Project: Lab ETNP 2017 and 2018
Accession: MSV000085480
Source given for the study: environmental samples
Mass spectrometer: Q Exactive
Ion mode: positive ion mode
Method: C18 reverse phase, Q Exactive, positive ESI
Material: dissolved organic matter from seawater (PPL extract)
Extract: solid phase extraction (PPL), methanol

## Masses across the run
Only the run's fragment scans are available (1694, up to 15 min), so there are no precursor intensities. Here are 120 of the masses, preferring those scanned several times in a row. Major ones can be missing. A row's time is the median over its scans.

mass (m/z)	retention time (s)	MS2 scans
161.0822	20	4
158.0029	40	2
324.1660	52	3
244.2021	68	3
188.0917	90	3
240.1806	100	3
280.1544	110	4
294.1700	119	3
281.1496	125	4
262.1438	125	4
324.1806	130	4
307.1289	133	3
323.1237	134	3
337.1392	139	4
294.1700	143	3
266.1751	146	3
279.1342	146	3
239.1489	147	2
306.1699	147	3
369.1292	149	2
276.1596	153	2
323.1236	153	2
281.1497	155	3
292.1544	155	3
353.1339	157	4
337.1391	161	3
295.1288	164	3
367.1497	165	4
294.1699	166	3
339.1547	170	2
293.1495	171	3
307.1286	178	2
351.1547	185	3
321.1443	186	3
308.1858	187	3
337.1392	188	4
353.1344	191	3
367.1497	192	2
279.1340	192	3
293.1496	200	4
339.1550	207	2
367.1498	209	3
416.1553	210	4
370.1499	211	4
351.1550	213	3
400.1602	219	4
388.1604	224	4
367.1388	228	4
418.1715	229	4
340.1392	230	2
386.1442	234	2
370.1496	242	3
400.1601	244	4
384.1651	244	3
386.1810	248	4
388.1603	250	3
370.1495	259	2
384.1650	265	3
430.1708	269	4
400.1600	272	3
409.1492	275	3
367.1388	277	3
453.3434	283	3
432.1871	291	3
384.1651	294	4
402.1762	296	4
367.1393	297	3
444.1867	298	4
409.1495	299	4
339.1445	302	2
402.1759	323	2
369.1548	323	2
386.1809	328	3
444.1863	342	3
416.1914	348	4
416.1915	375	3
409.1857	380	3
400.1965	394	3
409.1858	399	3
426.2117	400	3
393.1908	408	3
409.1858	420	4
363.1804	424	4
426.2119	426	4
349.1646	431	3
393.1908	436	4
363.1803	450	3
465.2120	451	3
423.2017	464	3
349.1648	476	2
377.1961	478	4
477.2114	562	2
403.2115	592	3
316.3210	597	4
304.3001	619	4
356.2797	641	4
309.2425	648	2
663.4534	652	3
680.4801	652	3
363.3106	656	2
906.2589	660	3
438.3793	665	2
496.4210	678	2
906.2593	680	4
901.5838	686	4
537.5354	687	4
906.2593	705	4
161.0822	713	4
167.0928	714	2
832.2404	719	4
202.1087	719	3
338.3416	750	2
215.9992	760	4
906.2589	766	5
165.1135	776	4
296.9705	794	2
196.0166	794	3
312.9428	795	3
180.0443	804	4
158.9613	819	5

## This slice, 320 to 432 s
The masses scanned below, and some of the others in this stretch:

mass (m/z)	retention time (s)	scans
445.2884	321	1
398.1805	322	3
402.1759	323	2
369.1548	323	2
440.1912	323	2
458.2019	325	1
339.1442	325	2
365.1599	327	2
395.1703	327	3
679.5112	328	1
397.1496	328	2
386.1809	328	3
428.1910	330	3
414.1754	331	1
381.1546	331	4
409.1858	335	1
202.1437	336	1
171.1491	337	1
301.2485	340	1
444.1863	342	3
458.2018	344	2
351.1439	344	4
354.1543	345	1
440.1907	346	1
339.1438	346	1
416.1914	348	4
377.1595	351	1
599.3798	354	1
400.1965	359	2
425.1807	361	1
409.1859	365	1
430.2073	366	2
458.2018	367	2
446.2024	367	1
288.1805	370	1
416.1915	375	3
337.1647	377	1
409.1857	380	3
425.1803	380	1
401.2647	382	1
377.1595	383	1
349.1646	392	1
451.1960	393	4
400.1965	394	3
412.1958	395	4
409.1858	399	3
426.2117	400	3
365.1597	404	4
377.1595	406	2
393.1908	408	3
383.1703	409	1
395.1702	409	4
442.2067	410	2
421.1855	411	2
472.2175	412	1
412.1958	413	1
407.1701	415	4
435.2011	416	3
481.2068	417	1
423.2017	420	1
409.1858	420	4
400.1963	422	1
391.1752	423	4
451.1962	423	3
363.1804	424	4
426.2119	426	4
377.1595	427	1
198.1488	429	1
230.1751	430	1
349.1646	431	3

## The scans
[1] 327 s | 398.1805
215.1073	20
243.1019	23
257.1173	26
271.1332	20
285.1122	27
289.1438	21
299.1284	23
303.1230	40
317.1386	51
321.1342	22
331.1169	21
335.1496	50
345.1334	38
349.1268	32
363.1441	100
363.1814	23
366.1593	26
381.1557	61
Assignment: Ion C19H28NO8+, likely [M+NH4]+ of C19H24O8; structure open.
Annotated peaks:
381.1557 C19H25O8+ (NH3 lost)
363.1441 C19H23O7+ (H2O + NH3 lost)
345.1334 C19H21O6+ (2 H2O + NH3 lost)
335.1496 C18H23O6+ (CH5NO2 lost)
331.1169 C18H19O6+
321.1342 C17H21O6+ (C2H7NO2 lost)
317.1386 C18H21O5+
303.1230 C17H19O5+
299.1284 C18H19O4+
289.1438 C17H21O4+
285.1122 C17H17O4+
271.1332 C17H19O3+
257.1173 C16H17O3+
215.1073 C14H15O2+

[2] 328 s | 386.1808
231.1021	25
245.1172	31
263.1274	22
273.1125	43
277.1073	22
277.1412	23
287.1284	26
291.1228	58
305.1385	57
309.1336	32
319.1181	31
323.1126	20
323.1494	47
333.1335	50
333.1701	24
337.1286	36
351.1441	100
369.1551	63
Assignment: Ion C18H28NO8+, likely [M+NH4]+ of C18H24O8; structure open.
Annotated peaks:
369.1551 C18H25O8+ (NH3 lost)
351.1441 C18H23O7+ (H2O + NH3 lost)
337.1286 C17H21O7+
333.1335 C18H21O6+ (2 H2O + NH3 lost)
323.1494 C17H23O6+ (CH5NO2 lost)
323.1126 C16H19O7+
319.1181 C17H19O6+
309.1336 C16H21O6+ (C2H7NO2 lost)
305.1385 C17H21O5+
291.1228 C16H19O5+
287.1284 C17H19O4+
277.1073 C15H17O5+
273.1125 C16H17O4+
263.1274 C15H19O4+
245.1172 C15H17O3+

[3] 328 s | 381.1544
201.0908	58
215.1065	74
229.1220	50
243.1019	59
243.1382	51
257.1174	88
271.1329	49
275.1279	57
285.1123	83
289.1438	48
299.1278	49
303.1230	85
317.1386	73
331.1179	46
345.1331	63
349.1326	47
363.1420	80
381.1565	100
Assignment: Composition C19H25O8+; not identified further.
Annotated peaks:
381.1565 C19H25O8+ (precursor)
345.1331 C19H21O6+ (2 H2O lost)
331.1179 C18H19O6+
317.1386 C18H21O5+ (CH2O2 + H2O lost)
303.1230 C17H19O5+ (C2H6O3 lost)
299.1278 C18H19O4+
289.1438 C17H21O4+ (C2H4O4 lost)
285.1123 C17H17O4+
275.1279 C16H19O4+
271.1329 C17H19O3+
257.1174 C16H17O3+
243.1382 C16H19O2+
243.1019 C15H15O3+
229.1220 C15H17O2+
215.1065 C14H15O2+
201.0908 C13H13O2+

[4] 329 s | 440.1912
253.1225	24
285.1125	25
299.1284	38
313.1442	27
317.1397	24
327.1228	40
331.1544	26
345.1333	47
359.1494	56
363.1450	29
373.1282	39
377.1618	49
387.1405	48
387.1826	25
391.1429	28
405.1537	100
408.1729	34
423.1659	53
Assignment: Ion C21H30NO9+, likely [M+NH4]+ of C21H26O9; structure open.
Annotated peaks:
423.1659 C21H27O9+ (NH3 lost)
405.1537 C21H25O8+ (H2O + NH3 lost)
373.1282 C20H21O7+
363.1450 C19H23O7+ (C2H7NO2 lost)
359.1494 C20H23O6+
345.1333 C19H21O6+
331.1544 C19H23O5+
327.1228 C19H19O5+
313.1442 C19H21O4+
299.1284 C18H19O4+

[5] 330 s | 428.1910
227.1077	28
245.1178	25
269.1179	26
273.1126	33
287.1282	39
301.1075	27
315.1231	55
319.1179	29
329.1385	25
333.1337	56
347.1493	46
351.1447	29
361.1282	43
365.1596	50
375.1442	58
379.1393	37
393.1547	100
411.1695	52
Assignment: Ion C20H30NO9+, likely [M+NH4]+ of C20H26O9; structure open.
Annotated peaks:
393.1547 C20H25O8+ (H2O + NH3 lost)
379.1393 C19H23O8+
375.1442 C20H23O7+ (2 H2O + NH3 lost)
365.1596 C19H25O7+ (CH5NO2 lost)
361.1282 C19H21O7+
351.1447 C18H23O7+ (C2H7NO2 lost)
347.1493 C19H23O6+
333.1337 C18H21O6+
329.1385 C19H21O5+
319.1179 C17H19O6+
315.1231 C18H19O5+
301.1075 C17H17O5+
287.1282 C17H19O4+
269.1179 C17H17O3+
245.1178 C15H17O3+
227.1077 C15H15O2+

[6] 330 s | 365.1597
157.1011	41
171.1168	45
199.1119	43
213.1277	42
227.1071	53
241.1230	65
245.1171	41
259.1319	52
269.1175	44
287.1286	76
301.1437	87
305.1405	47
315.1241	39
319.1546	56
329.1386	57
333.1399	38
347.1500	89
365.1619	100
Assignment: Composition C19H25O7+; not identified further.
Annotated peaks:
365.1619 C19H25O7+ (precursor)
347.1500 C19H23O6+ (H2O lost)
329.1386 C19H21O5+ (2 H2O lost)
319.1546 C18H23O5+ (CH2O2 lost)
301.1437 C18H21O4+ (CH2O2 + H2O lost)
287.1286 C17H19O4+ (C2H6O3 lost)
269.1175 C17H17O3+
245.1171 C15H17O3+
241.1230 C16H17O2+
227.1071 C15H15O2+
213.1277 C15H17O+
199.1119 C14H15O+
171.1168 C13H15+
157.1011 C12H13+

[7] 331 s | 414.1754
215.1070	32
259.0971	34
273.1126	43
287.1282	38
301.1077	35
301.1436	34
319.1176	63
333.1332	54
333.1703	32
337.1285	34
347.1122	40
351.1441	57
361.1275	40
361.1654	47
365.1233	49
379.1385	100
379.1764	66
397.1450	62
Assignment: Composition C19H28NO9+; not identified further.
Annotated peaks:
379.1385 C19H23O8+ (H2O + NH3 lost)
365.1233 C18H21O8+
361.1275 C19H21O7+ (2 H2O + NH3 lost)
351.1441 C18H23O7+ (CH5NO2 lost)
347.1122 C18H19O7+
337.1285 C17H21O7+ (C2H7NO2 lost)
333.1332 C18H21O6+
319.1176 C17H19O6+
301.1436 C18H21O4+
301.1077 C17H17O5+
287.1282 C17H19O4+
273.1126 C16H17O4+
215.1070 C14H15O2+

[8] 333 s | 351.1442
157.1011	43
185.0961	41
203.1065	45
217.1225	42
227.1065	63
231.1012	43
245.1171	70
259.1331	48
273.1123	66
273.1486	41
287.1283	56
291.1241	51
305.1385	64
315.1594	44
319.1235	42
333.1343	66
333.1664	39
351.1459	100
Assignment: Composition C18H23O7+; not identified further.
Annotated peaks:
351.1459 C18H23O7+ (precursor)
333.1343 C18H21O6+ (H2O lost)
305.1385 C17H21O5+ (CH2O2 lost)
287.1283 C17H19O4+ (CH2O2 + H2O lost)
273.1486 C17H21O3+ (CH2O4 lost)
273.1123 C16H17O4+ (C2H6O3 lost)
259.1331 C16H19O3+ (C2H4O4 lost)
245.1171 C15H17O3+
231.1012 C14H15O3+
227.1065 C15H15O2+
217.1225 C14H17O2+
203.1065 C13H15O2+
185.0961 C13H13O+
157.1011 C12H13+

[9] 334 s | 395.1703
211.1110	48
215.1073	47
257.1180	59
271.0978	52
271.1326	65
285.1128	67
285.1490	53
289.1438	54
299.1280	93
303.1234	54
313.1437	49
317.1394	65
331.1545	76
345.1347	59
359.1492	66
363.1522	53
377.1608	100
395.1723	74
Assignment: Ion C20H27O8+, likely [M+H]+ of C20H26O8; structure open.
Annotated peaks:
395.1723 C20H27O8+ (precursor)
377.1608 C20H25O7+ (H2O lost)
359.1492 C20H23O6+ (2 H2O lost)
331.1545 C19H23O5+ (CH2O2 + H2O lost)
317.1394 C18H21O5+ (C2H6O3 lost)
313.1437 C19H21O4+
303.1234 C17H19O5+ (C3H8O3 lost)
299.1280 C18H19O4+
289.1438 C17H21O4+
285.1490 C18H21O3+
285.1128 C17H17O4+
271.1326 C17H19O3+
257.1180 C16H17O3+
215.1073 C14H15O2+
211.1110 C15H15O+

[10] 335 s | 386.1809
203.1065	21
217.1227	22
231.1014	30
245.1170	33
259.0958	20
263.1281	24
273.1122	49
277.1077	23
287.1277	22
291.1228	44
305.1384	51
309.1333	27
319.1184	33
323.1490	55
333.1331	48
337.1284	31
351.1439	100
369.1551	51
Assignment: Ion C18H28NO8+, likely [M+NH4]+ of C18H24O8; structure open.
Annotated peaks:
369.1551 C18H25O8+ (NH3 lost)
351.1439 C18H23O7+ (H2O + NH3 lost)
337.1284 C17H21O7+
333.1331 C18H21O6+ (2 H2O + NH3 lost)
323.1490 C17H23O6+ (CH5NO2 lost)
319.1184 C17H19O6+
309.1333 C16H21O6+ (C2H7NO2 lost)
305.1384 C17H21O5+
291.1228 C16H19O5+
287.1277 C17H19O4+
277.1077 C15H17O5+
273.1122 C16H17O4+
263.1281 C15H19O4+
259.0958 C15H15O4+
245.1170 C15H17O3+
217.1227 C14H17O2+
203.1065 C13H15O2+

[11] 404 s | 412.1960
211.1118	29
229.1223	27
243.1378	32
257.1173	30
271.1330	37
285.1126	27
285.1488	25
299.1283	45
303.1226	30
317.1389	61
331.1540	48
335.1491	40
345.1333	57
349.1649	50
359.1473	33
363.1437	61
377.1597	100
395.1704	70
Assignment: Ion C20H30NO8+, likely [M+NH4]+ of C20H26O8; structure open.
Annotated peaks:
395.1704 C20H27O8+ (NH3 lost)
377.1597 C20H25O7+ (H2O + NH3 lost)
363.1437 C19H23O7+
349.1649 C19H25O6+ (CH5NO2 lost)
345.1333 C19H21O6+
335.1491 C18H23O6+ (C2H7NO2 lost)
331.1540 C19H23O5+
317.1389 C18H21O5+
303.1226 C17H19O5+
299.1283 C18H19O4+
285.1488 C18H21O3+
285.1126 C17H17O4+
271.1330 C17H19O3+
243.1378 C16H19O2+
229.1223 C15H17O2+
211.1118 C15H15O+

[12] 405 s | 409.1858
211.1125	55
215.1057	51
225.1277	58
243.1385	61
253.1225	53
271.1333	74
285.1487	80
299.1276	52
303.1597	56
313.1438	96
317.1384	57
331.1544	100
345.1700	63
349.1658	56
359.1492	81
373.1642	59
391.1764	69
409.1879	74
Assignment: Ion C21H29O8+, likely [M+H]+ of C21H28O8; structure open.
Annotated peaks:
409.1879 C21H29O8+ (precursor)
391.1764 C21H27O7+ (H2O lost)
373.1642 C21H25O6+ (2 H2O lost)
359.1492 C20H23O6+
349.1658 C19H25O6+ (C2H4O2 lost)
345.1700 C20H25O5+ (CH2O2 + H2O lost)
331.1544 C19H23O5+ (C2H6O3 lost)
317.1384 C18H21O5+ (C3H8O3 lost)
313.1438 C19H21O4+
303.1597 C18H23O4+
299.1276 C18H19O4+
285.1487 C18H21O3+
271.1333 C17H19O3+
243.1385 C16H19O2+
225.1277 C16H17O+
211.1125 C15H15O+

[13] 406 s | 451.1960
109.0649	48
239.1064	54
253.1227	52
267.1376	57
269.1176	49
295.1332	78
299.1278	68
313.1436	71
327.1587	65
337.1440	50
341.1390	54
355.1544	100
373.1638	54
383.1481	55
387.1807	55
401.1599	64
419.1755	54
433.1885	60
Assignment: Ion C23H31O9+, likely [M+H]+ of C23H30O9; structure open.
Annotated peaks:
401.1599 C22H25O7+
387.1807 C22H27O6+ (CH2O2 + H2O lost)
383.1481 C22H23O6+
373.1638 C21H25O6+ (C2H6O3 lost)
355.1544 C21H23O5+
341.1390 C20H21O5+
337.1440 C21H21O4+
327.1587 C20H23O4+
313.1436 C19H21O4+
299.1278 C18H19O4+
269.1176 C17H17O3+
267.1376 C18H19O2+
253.1227 C17H17O2+
239.1064 C16H15O2+
109.0649 C7H9O+

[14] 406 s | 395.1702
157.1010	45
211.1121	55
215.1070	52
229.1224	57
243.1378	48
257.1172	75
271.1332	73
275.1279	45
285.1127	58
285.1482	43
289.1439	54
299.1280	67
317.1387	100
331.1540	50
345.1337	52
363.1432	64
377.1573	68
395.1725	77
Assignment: Composition C20H27O8+; not identified further.
Annotated peaks:
395.1725 C20H27O8+ (precursor)
363.1432 C19H23O7+ (CH4O lost)
345.1337 C19H21O6+
331.1540 C19H23O5+ (CH2O2 + H2O lost)
317.1387 C18H21O5+ (C2H6O3 lost)
299.1280 C18H19O4+
289.1439 C17H21O4+
285.1482 C18H21O3+
285.1127 C17H17O4+
275.1279 C16H19O4+
271.1332 C17H19O3+
257.1172 C16H17O3+
243.1378 C16H19O2+
229.1224 C15H17O2+
215.1070 C14H15O2+
211.1121 C15H15O+
157.1010 C12H13+

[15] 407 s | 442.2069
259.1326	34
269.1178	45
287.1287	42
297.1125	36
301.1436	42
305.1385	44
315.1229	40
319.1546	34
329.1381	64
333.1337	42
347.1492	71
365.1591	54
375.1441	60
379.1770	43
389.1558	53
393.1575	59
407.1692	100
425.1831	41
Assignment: Ion C21H32NO9+, likely [M+NH4]+ of C21H28O9; structure open.
Annotated peaks:
407.1692 C21H27O8+ (H2O + NH3 lost)
375.1441 C20H23O7+
365.1591 C19H25O7+ (C2H7NO2 lost)
347.1492 C19H23O6+
333.1337 C18H21O6+
329.1381 C19H21O5+
319.1546 C18H23O5+
315.1229 C18H19O5+
305.1385 C17H21O5+
301.1436 C18H21O4+
297.1125 C18H17O4+
259.1326 C16H19O3+

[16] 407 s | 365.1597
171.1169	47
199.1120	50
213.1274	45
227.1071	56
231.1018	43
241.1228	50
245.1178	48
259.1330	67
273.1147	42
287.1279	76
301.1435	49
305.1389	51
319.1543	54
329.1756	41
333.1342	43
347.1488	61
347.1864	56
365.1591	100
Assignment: Composition C19H25O7+; not identified further.
Annotated peaks:
365.1591 C19H25O7+ (precursor)
347.1488 C19H23O6+ (H2O lost)
333.1342 C18H21O6+ (CH4O lost)
319.1543 C18H23O5+ (CH2O2 lost)
305.1389 C17H21O5+ (C2H4O2 lost)
301.1435 C18H21O4+ (CH2O2 + H2O lost)
287.1279 C17H19O4+ (C2H6O3 lost)
259.1330 C16H19O3+
245.1178 C15H17O3+
241.1228 C16H17O2+
231.1018 C14H15O3+
227.1071 C15H15O2+
213.1274 C15H17O+
199.1120 C14H15O+
171.1169 C13H15+

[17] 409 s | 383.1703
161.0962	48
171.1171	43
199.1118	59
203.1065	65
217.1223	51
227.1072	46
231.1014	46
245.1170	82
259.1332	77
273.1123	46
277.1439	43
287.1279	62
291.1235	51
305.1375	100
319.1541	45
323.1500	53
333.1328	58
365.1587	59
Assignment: Ion C19H27O8+, likely [M+H]+ of C19H26O8; structure open.
Annotated peaks:
365.1587 C19H25O7+ (H2O lost)
333.1328 C18H21O6+
323.1500 C17H23O6+ (C2H4O2 lost)
319.1541 C18H23O5+ (CH2O2 + H2O lost)
291.1235 C16H19O5+ (C3H8O3 lost)
287.1279 C17H19O4+
277.1439 C16H21O4+
273.1123 C16H17O4+
259.1332 C16H19O3+
245.1170 C15H17O3+
231.1014 C14H15O3+
217.1223 C14H17O2+
203.1065 C13H15O2+
199.1118 C14H15O+
171.1171 C13H15+
161.0962 C11H13O+

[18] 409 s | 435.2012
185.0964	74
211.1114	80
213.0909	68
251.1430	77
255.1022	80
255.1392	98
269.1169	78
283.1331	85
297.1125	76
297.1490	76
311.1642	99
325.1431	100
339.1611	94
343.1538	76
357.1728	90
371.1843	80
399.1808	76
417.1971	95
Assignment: Ion C23H31O8+, likely [M+H]+ of C23H30O8; structure open.
Annotated peaks:
399.1808 C23H27O6+ (2 H2O lost)
343.1538 C20H23O5+ (C3H8O3 lost)
325.1431 C20H21O4+
311.1642 C20H23O3+
297.1490 C19H21O3+
283.1331 C18H19O3+
269.1169 C17H17O3+
255.1392 C17H19O2+
255.1022 C16H15O3+
251.1430 C18H19O+
213.0909 C14H13O2+
211.1114 C15H15O+
185.0964 C13H13O+

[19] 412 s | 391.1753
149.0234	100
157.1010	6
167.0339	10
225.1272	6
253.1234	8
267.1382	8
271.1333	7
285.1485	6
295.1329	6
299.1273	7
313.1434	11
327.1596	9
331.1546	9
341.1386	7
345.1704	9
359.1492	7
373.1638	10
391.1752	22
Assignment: Composition C21H27O7+; not identified further.
Annotated peaks:
391.1752 C21H27O7+ (precursor)
373.1638 C21H25O6+ (H2O lost)
359.1492 C20H23O6+ (CH4O lost)
345.1704 C20H25O5+ (CH2O2 lost)
341.1386 C20H21O5+
331.1546 C19H23O5+ (C2H4O2 lost)
327.1596 C20H23O4+ (CH2O2 + H2O lost)
313.1434 C19H21O4+ (C2H6O3 lost)
299.1273 C18H19O4+ (C3H8O3 lost)
295.1329 C19H19O3+
285.1485 C18H21O3+
271.1333 C17H19O3+
267.1382 C18H19O2+
253.1234 C17H17O2+
225.1272 C16H17O+
167.0339 C8H7O4+
157.1010 C12H13+
149.0234 C8H5O3+

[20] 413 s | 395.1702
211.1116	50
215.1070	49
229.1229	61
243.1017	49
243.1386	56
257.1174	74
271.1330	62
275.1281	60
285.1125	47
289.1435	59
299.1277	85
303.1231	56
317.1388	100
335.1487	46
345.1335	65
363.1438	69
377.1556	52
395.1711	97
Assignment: Composition C20H27O8+; not identified further.
Annotated peaks:
395.1711 C20H27O8+ (precursor)
363.1438 C19H23O7+ (CH4O lost)
345.1335 C19H21O6+
335.1487 C18H23O6+ (C2H4O2 lost)
317.1388 C18H21O5+ (C2H6O3 lost)
303.1231 C17H19O5+ (C3H8O3 lost)
299.1277 C18H19O4+
289.1435 C17H21O4+
285.1125 C17H17O4+
275.1281 C16H19O4+
271.1330 C17H19O3+
257.1174 C16H17O3+
243.1386 C16H19O2+
243.1017 C15H15O3+
229.1229 C15H17O2+
215.1070 C14H15O2+
211.1116 C15H15O+

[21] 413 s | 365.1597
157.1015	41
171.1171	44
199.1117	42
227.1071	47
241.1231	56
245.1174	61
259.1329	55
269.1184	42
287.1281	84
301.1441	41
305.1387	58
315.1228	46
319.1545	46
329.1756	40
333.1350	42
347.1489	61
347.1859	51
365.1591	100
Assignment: Composition C19H25O7+; not identified further.
Annotated peaks:
365.1591 C19H25O7+ (precursor)
347.1489 C19H23O6+ (H2O lost)
319.1545 C18H23O5+ (CH2O2 lost)
315.1228 C18H19O5+
305.1387 C17H21O5+ (C2H4O2 lost)
301.1441 C18H21O4+ (CH2O2 + H2O lost)
287.1281 C17H19O4+ (C2H6O3 lost)
269.1184 C17H17O3+
259.1329 C16H19O3+
245.1174 C15H17O3+
241.1231 C16H17O2+
227.1071 C15H15O2+
199.1117 C14H15O+
171.1171 C13H15+
157.1015 C12H13+

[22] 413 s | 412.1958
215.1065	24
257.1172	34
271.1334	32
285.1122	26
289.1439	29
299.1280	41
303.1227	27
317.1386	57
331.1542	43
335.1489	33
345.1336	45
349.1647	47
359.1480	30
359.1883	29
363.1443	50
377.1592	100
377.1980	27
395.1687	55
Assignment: Composition C20H30NO8+; not identified further.
Annotated peaks:
377.1592 C20H25O7+ (H2O + NH3 lost)
363.1443 C19H23O7+
349.1647 C19H25O6+ (CH5NO2 lost)
345.1336 C19H21O6+
335.1489 C18H23O6+ (C2H7NO2 lost)
331.1542 C19H23O5+
317.1386 C18H21O5+
303.1227 C17H19O5+
299.1280 C18H19O4+
289.1439 C17H21O4+
285.1122 C17H17O4+
271.1334 C17H19O3+
215.1065 C14H15O2+

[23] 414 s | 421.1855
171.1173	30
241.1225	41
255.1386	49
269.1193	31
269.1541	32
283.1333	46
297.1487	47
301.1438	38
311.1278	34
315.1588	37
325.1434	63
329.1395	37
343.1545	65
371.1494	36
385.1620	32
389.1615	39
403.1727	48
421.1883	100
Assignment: Composition C22H29O8+; not identified further.
Annotated peaks:
421.1883 C22H29O8+ (precursor)
371.1494 C21H23O6+
343.1545 C20H23O5+ (C2H6O3 lost)
329.1395 C19H21O5+ (C3H8O3 lost)
325.1434 C20H21O4+
315.1588 C19H23O4+
311.1278 C19H19O4+
301.1438 C18H21O4+
297.1487 C19H21O3+
283.1333 C18H19O3+
269.1541 C18H21O2+
255.1386 C17H19O2+
241.1225 C16H17O2+
171.1173 C13H15+

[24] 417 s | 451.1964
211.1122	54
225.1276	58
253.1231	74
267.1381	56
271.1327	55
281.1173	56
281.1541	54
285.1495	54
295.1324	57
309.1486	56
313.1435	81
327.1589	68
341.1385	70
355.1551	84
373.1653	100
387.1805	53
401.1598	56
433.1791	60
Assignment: Ion C23H31O9+, likely [M+H]+ of C23H30O9; structure open.
Annotated peaks:
401.1598 C22H25O7+
387.1805 C22H27O6+ (CH2O2 + H2O lost)
373.1653 C21H25O6+ (C2H6O3 lost)
355.1551 C21H23O5+
341.1385 C20H21O5+
327.1589 C20H23O4+
313.1435 C19H21O4+
309.1486 C20H21O3+
285.1495 C18H21O3+
281.1541 C19H21O2+
271.1327 C17H19O3+
267.1381 C18H19O2+
253.1231 C17H17O2+
225.1276 C16H17O+
211.1122 C15H15O+

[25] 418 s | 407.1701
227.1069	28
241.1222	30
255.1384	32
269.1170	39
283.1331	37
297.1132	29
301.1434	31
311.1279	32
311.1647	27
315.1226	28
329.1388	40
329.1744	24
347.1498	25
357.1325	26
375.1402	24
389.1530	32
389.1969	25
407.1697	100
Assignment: Ion C21H27O8+, likely [M+H]+ of C21H26O8; structure open.
Annotated peaks:
407.1697 C21H27O8+ (precursor)
357.1325 C20H21O6+
347.1498 C19H23O6+ (C2H4O2 lost)
329.1744 C20H25O4+ (CH2O4 lost)
329.1388 C19H21O5+ (C2H6O3 lost)
315.1226 C18H19O5+ (C3H8O3 lost)
311.1647 C20H23O3+ (CH4O5 lost)
311.1279 C19H19O4+
301.1434 C18H21O4+
297.1132 C18H17O4+
283.1331 C18H19O3+
269.1170 C17H17O3+
255.1384 C17H19O2+
241.1222 C16H17O2+
227.1069 C15H15O2+

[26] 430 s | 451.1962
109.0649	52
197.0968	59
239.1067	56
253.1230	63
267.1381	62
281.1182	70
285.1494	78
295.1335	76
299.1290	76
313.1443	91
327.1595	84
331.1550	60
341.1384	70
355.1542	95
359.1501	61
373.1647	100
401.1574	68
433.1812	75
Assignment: Ion C23H31O9+, likely [M+H]+ of C23H30O9; structure open.
Annotated peaks:
373.1647 C21H25O6+ (C2H6O3 lost)
359.1501 C20H23O6+ (C3H8O3 lost)
355.1542 C21H23O5+
341.1384 C20H21O5+
331.1550 C19H23O5+
327.1595 C20H23O4+
313.1443 C19H21O4+
299.1290 C18H19O4+
285.1494 C18H21O3+
267.1381 C18H19O2+
253.1230 C17H17O2+
239.1067 C16H15O2+
197.0968 C14H13O+
109.0649 C7H9O+

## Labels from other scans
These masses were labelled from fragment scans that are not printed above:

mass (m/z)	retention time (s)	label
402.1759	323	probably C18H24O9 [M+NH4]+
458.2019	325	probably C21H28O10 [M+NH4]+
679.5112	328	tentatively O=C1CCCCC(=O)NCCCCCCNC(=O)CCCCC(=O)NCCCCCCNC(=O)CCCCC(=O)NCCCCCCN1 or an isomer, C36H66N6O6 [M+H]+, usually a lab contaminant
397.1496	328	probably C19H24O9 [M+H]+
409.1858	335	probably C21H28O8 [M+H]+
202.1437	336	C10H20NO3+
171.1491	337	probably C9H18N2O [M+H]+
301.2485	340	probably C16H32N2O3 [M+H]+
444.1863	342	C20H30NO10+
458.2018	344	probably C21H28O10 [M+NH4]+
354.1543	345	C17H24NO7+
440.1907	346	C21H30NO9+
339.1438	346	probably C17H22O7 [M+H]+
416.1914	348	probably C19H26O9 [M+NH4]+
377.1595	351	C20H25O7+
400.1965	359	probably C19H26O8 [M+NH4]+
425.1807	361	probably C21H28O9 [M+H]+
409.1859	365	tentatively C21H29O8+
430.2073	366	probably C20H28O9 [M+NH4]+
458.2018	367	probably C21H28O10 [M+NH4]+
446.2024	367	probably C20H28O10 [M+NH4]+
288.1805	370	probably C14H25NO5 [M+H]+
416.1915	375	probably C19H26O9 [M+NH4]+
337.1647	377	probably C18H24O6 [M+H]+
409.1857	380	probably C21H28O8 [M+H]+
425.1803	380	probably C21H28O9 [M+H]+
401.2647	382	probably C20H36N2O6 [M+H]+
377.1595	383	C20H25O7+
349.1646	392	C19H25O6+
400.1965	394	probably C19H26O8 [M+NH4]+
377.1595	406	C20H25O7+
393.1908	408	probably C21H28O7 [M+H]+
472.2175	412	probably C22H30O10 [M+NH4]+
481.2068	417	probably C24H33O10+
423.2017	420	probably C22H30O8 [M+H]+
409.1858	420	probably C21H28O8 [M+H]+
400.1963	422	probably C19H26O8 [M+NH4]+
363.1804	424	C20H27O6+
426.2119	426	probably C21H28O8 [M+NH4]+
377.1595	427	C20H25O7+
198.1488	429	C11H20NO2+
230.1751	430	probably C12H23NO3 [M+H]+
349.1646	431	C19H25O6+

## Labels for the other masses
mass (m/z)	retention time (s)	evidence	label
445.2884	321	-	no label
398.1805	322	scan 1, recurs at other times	probably C19H24O8 [M+NH4]+ (perhaps background, or a peak's tail)
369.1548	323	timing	probably [M+H]+ of the molecule that gives 386.1809 (C18H24O8)
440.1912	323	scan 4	probably C21H26O9 [M+NH4]+
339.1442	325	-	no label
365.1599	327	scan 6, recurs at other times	C19H25O7+ (perhaps background, or a peak's tail)
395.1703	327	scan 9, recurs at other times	probably C20H26O8 [M+H]+ (perhaps background, or a peak's tail)
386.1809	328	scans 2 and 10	probably C18H24O8 [M+NH4]+
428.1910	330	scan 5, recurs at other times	probably C20H26O9 [M+NH4]+ (perhaps background, or a peak's tail)
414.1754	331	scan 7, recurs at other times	C19H28NO9+ (perhaps background, or a peak's tail)
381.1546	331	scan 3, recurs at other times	C19H25O8+ (perhaps background, or a peak's tail)
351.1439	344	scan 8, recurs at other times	C18H23O7+ (perhaps background, or a peak's tail)
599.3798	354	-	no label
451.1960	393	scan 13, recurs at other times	probably C23H30O9 [M+H]+ (perhaps background, or a peak's tail)
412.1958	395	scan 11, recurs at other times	probably C20H26O8 [M+NH4]+ (perhaps background, or a peak's tail)
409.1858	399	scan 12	probably C21H28O8 [M+H]+
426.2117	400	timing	probably [M+NH4]+ of the molecule that gives 409.1858 (C21H28O8)
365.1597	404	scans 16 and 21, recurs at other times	C19H25O7+ (perhaps background, or a peak's tail)
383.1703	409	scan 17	probably C19H26O8 [M+H]+
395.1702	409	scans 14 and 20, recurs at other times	C20H27O8+ (perhaps background, or a peak's tail)
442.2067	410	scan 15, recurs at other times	probably C21H28O9 [M+NH4]+ (perhaps background, or a peak's tail)
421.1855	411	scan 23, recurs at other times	C22H29O8+ (perhaps background, or a peak's tail)
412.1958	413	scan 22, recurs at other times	C20H30NO8+ (perhaps background, or a peak's tail)
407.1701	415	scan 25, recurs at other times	probably C21H26O8 [M+H]+ (perhaps background, or a peak's tail)
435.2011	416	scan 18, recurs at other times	probably C23H30O8 [M+H]+ (perhaps background, or a peak's tail)
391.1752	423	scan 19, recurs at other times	C21H27O7+ (perhaps background, or a peak's tail)
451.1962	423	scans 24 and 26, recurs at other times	probably C23H30O9 [M+H]+ (perhaps background, or a peak's tail)

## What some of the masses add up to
- At 328 s, 2 masses probably come from one molecule, C18H24O8: 386.1809 [M+NH4]+ and 369.1548 [M+H]+.
- At 399 s, 2 masses probably come from one molecule, C21H28O8: 409.1858 [M+H]+ and 426.2117 [M+NH4]+.